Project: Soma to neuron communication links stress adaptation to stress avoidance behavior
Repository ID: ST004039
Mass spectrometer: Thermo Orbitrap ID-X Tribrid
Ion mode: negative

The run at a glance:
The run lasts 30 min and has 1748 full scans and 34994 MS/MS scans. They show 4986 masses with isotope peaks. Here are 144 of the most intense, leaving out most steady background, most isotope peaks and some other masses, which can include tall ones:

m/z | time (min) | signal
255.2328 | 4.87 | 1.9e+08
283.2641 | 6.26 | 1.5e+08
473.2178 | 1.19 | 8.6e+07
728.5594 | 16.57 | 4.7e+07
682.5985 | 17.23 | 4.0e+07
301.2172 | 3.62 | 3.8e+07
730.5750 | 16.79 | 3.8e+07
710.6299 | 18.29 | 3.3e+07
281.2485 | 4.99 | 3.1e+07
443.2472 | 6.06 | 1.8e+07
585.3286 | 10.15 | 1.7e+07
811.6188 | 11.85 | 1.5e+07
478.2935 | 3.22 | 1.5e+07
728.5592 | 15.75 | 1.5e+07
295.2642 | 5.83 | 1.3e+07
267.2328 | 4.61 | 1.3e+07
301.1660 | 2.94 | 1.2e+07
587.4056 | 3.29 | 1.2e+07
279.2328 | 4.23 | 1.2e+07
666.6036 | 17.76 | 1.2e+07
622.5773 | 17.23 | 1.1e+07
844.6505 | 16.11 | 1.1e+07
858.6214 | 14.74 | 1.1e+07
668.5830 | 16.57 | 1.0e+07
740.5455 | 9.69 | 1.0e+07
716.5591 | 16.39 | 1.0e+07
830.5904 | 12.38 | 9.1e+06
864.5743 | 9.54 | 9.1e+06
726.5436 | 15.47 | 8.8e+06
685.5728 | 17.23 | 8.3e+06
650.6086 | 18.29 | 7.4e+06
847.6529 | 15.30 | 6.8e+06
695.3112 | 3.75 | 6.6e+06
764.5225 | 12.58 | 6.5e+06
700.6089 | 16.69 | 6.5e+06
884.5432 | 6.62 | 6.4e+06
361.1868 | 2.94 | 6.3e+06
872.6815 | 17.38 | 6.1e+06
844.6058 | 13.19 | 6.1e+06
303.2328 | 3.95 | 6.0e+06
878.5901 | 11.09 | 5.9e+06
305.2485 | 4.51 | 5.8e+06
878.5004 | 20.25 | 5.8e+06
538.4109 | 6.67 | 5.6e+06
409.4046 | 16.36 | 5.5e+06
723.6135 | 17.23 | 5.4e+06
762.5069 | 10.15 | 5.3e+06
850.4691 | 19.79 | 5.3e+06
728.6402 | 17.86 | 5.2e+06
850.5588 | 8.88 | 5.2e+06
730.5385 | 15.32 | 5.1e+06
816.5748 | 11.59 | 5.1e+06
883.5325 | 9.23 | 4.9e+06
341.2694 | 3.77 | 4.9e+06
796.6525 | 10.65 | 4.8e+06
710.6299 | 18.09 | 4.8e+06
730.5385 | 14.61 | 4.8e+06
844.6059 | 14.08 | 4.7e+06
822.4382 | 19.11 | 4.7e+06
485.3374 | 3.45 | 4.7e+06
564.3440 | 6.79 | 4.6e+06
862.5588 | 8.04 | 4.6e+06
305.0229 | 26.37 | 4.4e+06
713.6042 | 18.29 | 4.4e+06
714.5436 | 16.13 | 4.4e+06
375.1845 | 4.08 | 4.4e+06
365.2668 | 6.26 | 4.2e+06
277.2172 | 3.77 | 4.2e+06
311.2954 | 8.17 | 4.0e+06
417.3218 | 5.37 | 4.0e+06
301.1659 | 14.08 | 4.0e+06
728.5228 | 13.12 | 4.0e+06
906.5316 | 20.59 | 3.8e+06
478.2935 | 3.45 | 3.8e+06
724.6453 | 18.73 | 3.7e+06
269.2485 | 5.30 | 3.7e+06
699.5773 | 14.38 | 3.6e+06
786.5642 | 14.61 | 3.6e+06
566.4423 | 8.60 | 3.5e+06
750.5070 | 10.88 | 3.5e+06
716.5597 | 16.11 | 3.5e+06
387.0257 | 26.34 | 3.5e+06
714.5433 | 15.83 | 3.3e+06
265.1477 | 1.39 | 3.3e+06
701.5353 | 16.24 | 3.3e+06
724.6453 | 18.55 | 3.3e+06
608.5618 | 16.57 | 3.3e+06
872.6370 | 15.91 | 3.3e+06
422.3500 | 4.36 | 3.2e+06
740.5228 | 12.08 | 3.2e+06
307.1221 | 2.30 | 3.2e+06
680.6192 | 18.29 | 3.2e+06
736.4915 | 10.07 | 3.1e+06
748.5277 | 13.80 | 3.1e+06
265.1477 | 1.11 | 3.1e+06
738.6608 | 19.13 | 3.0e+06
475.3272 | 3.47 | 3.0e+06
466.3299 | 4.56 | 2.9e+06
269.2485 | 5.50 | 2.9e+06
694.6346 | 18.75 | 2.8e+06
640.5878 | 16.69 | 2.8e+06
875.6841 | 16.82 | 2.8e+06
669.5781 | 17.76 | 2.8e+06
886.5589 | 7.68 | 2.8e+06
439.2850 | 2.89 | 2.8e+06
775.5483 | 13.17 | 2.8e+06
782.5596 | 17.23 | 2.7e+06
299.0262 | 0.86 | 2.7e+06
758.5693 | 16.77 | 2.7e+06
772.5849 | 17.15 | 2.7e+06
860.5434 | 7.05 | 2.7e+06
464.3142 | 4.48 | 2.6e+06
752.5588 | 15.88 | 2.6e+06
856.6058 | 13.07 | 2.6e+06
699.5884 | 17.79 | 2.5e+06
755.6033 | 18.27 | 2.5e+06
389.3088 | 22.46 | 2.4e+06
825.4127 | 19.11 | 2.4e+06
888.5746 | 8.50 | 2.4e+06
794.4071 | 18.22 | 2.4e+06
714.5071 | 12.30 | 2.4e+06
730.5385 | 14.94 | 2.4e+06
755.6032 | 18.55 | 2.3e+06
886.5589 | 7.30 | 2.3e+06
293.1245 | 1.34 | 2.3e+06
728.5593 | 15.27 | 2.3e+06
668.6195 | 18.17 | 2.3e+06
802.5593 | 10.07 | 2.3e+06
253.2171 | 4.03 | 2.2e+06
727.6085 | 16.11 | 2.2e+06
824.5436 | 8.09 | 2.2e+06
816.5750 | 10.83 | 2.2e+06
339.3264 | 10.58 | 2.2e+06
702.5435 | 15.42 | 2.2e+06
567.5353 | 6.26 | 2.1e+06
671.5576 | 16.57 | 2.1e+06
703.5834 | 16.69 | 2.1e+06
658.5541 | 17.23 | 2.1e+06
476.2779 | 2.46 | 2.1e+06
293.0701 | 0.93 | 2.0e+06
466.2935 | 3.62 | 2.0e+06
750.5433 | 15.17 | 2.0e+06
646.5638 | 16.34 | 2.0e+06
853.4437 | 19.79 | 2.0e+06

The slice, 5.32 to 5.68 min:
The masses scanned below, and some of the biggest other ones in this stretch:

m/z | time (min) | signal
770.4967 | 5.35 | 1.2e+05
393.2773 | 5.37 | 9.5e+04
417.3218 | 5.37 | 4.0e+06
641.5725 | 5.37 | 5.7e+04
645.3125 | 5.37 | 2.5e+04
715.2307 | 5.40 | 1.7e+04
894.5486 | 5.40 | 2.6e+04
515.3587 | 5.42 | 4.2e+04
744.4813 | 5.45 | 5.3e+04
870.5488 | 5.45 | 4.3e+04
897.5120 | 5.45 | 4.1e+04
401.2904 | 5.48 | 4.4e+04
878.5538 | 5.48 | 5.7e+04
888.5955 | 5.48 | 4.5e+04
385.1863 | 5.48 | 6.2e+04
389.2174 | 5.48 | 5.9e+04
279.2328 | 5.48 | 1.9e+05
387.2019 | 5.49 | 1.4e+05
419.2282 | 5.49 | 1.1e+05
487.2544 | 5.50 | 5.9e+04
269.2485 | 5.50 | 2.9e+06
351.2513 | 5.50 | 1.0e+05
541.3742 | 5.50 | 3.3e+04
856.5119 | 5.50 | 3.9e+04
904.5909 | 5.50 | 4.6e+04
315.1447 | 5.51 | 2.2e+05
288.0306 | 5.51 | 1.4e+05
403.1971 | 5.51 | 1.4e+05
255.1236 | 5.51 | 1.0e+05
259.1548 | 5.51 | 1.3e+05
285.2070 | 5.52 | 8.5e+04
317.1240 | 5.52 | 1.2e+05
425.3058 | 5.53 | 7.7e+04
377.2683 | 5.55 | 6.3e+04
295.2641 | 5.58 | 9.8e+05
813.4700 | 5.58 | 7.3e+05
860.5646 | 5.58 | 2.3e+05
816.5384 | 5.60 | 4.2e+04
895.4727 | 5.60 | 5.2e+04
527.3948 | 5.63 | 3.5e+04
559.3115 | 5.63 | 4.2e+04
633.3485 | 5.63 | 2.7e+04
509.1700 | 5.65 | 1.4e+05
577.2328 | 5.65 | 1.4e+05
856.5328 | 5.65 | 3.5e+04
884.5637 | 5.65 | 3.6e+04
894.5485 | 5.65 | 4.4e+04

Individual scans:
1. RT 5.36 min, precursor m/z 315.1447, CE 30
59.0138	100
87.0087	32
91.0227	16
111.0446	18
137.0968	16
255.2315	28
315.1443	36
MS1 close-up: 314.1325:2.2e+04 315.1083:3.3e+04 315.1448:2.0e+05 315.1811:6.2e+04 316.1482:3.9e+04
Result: Tentative composition C15H23O7-. This scan alone may not settle the call. Confidence 0.88.
Annotated peaks:
  315.1443: C15H23O7- (precursor)
  137.0968: C9H13O- (C6H10O6 lost)
  111.0446: C6H7O2-
  87.0087: C3H3O3-
  59.0138: C2H3O2-

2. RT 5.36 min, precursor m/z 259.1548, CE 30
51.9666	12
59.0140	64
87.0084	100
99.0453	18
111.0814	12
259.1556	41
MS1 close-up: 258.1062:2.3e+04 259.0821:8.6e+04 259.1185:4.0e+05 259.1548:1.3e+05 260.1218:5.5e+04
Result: The ion is C13H23O5-. Confidence 0.99.
Annotated peaks:
  259.1556: C13H23O5- (precursor)
  111.0814: C7H11O- (C6H12O4 lost)
  99.0453: C5H7O2- (C8H16O3 lost)
  87.0084: C3H3O3- (C10H20O2 lost)
  59.0140: C2H3O2-

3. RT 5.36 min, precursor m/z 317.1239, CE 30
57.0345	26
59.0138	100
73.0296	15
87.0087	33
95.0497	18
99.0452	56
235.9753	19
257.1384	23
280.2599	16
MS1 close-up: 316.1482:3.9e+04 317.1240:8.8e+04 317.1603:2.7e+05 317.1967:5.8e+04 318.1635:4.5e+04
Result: Tentative composition C14H21O8-. Confidence 0.57. The spectrum may be mixed.
Annotated peaks:
  99.0452: C5H7O2-
  95.0497: C6H7O-
  87.0087: C3H3O3-
  73.0296: C3H5O2-
  59.0138: C2H3O2-
  57.0345: C3H5O-

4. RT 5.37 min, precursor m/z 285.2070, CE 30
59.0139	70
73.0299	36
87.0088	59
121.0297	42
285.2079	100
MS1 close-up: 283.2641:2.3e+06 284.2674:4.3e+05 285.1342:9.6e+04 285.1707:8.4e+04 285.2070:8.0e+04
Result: The ion is C16H29O4-. Confidence 0.99.
Annotated peaks:
  285.2079: C16H29O4- (precursor)
  121.0297: C7H5O2-
  87.0088: C3H3O3- (C13H26O lost)
  73.0299: C3H5O2-
  59.0139: C2H3O2-

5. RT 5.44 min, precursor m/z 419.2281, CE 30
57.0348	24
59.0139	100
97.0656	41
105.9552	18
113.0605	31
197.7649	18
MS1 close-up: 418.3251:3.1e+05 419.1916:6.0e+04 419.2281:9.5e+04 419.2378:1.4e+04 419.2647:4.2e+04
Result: The ion is C20H35O9-. Confidence 0.94.
Annotated peaks:
  113.0605: C6H9O2-
  97.0656: C6H9O-
  59.0139: C2H3O2-
  57.0348: C3H5O-

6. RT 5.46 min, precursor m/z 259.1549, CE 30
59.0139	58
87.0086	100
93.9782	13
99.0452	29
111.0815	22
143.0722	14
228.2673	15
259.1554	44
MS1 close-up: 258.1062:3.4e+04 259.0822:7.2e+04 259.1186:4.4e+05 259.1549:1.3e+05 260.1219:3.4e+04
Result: The ion is C13H23O5-. Confidence 1.00.
Annotated peaks:
  259.1554: C13H23O5- (precursor)
  143.0722: C7H11O3- (C6H12O2 lost)
  111.0815: C7H11O- (C6H12O4 lost)
  99.0452: C5H7O2- (C8H16O3 lost)
  87.0086: C3H3O3- (C10H20O2 lost)
  59.0139: C2H3O2-

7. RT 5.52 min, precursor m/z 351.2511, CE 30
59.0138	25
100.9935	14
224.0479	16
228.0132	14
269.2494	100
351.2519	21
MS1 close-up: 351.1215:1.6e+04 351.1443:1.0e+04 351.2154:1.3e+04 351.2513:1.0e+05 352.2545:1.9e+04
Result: The ion is C19H36NaO4-. Another ion of the same compound would help confirm this. Confidence 0.94.
Annotated peaks:
  351.2519: C19H36NaO4- (precursor)
  269.2494: C17H33O2- (C2H3NaO2 lost)
  59.0138: C2H3O2-

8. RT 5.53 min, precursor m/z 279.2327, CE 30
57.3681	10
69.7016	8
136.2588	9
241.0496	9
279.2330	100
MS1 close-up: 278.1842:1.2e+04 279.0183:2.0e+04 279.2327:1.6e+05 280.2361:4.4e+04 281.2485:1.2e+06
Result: Tentative composition C18H31O2-. This scan alone may not settle the call.

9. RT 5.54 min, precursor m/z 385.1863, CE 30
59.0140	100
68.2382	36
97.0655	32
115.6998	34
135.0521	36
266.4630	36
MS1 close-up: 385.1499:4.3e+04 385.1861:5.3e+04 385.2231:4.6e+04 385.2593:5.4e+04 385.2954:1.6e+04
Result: Tentative composition C19H29O8-. The spectrum may be mixed.

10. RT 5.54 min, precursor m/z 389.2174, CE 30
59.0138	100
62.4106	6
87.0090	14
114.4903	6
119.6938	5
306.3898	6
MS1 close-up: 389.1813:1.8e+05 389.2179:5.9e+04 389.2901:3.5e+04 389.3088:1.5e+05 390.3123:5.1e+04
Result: The ion is C19H33O8-. Confidence 0.96. The spectrum may be mixed.
Annotated peaks:
  87.0090: C3H3O3-
  59.0138: C2H3O2-

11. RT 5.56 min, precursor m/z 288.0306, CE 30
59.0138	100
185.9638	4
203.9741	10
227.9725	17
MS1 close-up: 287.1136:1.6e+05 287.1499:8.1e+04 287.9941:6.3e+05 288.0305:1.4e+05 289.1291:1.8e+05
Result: Formula candidates: C11H12Cl2N3O2- 0.30. The spectrum may be mixed.

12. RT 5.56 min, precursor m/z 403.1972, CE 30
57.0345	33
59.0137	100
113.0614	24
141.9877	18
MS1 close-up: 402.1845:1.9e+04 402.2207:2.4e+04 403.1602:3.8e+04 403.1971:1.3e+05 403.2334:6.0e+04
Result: The ion is C19H31O9-. This scan alone may not settle the call. Confidence 0.92.
Annotated peaks:
  113.0614: C6H9O2-
  59.0137: C2H3O2-
  57.0345: C3H5O-

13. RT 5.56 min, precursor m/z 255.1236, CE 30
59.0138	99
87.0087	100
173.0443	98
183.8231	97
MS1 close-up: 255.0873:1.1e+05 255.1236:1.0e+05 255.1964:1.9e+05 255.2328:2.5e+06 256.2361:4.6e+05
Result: Tentative composition C13H19O5-. Confidence 0.89. The spectrum may be mixed.
Annotated peaks:
  87.0087: C3H3O3- (C10H16O2 lost)
  59.0138: C2H3O2- (C11H16O3 lost)

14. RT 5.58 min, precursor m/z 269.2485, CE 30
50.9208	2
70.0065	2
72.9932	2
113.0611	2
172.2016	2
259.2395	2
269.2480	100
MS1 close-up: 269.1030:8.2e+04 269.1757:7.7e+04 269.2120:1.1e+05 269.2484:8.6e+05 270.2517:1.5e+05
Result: Tentative composition C17H33O2-. This scan alone may not settle the call.

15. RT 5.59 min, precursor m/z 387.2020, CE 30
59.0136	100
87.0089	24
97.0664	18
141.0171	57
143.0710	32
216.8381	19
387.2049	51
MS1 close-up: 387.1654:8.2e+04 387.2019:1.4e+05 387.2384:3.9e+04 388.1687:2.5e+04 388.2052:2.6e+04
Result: Unassigned. The spectrum may be mixed.

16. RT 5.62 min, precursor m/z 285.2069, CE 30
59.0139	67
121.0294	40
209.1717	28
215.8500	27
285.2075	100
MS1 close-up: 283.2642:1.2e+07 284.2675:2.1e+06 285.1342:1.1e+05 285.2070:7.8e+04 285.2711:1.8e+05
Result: The ion is C16H29O4-. Confidence 0.94.
Annotated peaks:
  285.2075: C16H29O4- (precursor)
  121.0294: C7H5O2-
  59.0139: C2H3O2-

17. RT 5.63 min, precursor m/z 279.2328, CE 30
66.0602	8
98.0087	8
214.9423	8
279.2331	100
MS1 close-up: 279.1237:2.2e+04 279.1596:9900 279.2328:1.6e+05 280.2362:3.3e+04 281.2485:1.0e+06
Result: Tentative composition C18H31O2-. This scan alone may not settle the call.

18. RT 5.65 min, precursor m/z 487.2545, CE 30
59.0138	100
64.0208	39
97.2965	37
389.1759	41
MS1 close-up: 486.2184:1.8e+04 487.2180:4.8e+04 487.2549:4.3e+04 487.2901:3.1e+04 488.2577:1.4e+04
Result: Tentative composition C24H39O10-. This scan alone may not settle the call. Some main peaks are unassigned, so the spectrum may be mixed. The spectrum may be mixed.

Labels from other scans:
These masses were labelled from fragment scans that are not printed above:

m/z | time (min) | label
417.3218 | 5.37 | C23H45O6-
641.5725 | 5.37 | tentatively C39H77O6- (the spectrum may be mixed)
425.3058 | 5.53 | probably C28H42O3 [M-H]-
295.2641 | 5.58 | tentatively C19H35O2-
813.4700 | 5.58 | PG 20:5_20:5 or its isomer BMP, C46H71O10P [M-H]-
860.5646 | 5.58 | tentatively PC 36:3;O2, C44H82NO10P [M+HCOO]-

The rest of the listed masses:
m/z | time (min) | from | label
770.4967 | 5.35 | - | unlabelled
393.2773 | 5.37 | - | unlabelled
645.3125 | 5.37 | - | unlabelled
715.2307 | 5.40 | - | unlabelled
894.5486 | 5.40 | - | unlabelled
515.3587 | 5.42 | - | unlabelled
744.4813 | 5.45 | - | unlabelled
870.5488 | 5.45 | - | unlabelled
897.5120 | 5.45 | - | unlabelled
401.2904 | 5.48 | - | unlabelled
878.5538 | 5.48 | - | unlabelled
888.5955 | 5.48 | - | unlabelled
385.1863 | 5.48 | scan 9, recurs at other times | tentatively C19H29O8- (the spectrum may be mixed) (perhaps background, or a peak's tail)
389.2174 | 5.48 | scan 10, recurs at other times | C19H33O8- (the spectrum may be mixed) (perhaps background, or a peak's tail)
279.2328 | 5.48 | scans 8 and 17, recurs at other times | tentatively C18H31O2- (perhaps background, or a peak's tail)
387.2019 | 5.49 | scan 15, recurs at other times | unlabelled (perhaps background, or a peak's tail)
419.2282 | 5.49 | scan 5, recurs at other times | C20H35O9- (perhaps background, or a peak's tail)
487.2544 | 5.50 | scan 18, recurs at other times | tentatively C24H39O10- (the spectrum may be mixed) (perhaps background, or a peak's tail)
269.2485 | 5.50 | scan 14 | tentatively C17H33O2-
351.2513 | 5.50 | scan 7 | probably C19H36NaO4-
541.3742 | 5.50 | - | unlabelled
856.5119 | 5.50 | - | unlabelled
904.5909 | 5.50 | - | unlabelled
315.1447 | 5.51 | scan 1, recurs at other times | tentatively C15H23O7- (perhaps background, or a peak's tail)
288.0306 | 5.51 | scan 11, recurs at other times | unlabelled (perhaps background, or a peak's tail)
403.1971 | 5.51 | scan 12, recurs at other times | probably C19H31O9- (perhaps background, or a peak's tail)
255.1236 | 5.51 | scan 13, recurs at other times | tentatively C13H19O5- (the spectrum may be mixed) (perhaps background, or a peak's tail)
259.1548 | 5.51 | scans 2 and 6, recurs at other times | C13H23O5- (perhaps background, or a peak's tail)
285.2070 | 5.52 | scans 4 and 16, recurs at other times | C16H29O4- (perhaps background, or a peak's tail)
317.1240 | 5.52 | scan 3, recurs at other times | tentatively C14H21O8- (the spectrum may be mixed) (perhaps background, or a peak's tail)
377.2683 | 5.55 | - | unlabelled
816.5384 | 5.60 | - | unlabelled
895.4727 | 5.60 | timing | probably [M-H+CH3COONa]- of the molecule that gives 813.4700 (PG 20:5_20:5 or its isomer BMP)
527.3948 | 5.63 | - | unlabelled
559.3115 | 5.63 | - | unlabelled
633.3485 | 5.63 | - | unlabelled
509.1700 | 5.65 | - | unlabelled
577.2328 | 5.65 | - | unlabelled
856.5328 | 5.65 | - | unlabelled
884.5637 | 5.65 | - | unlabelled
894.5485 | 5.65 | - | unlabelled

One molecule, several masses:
- At 5.58 min, 2 masses probably come from one molecule, PG 20:5_20:5 or its isomer BMP (C46H71O10P): 813.4700 [M-H]- and 895.4727 [M-H+CH3COONa]-.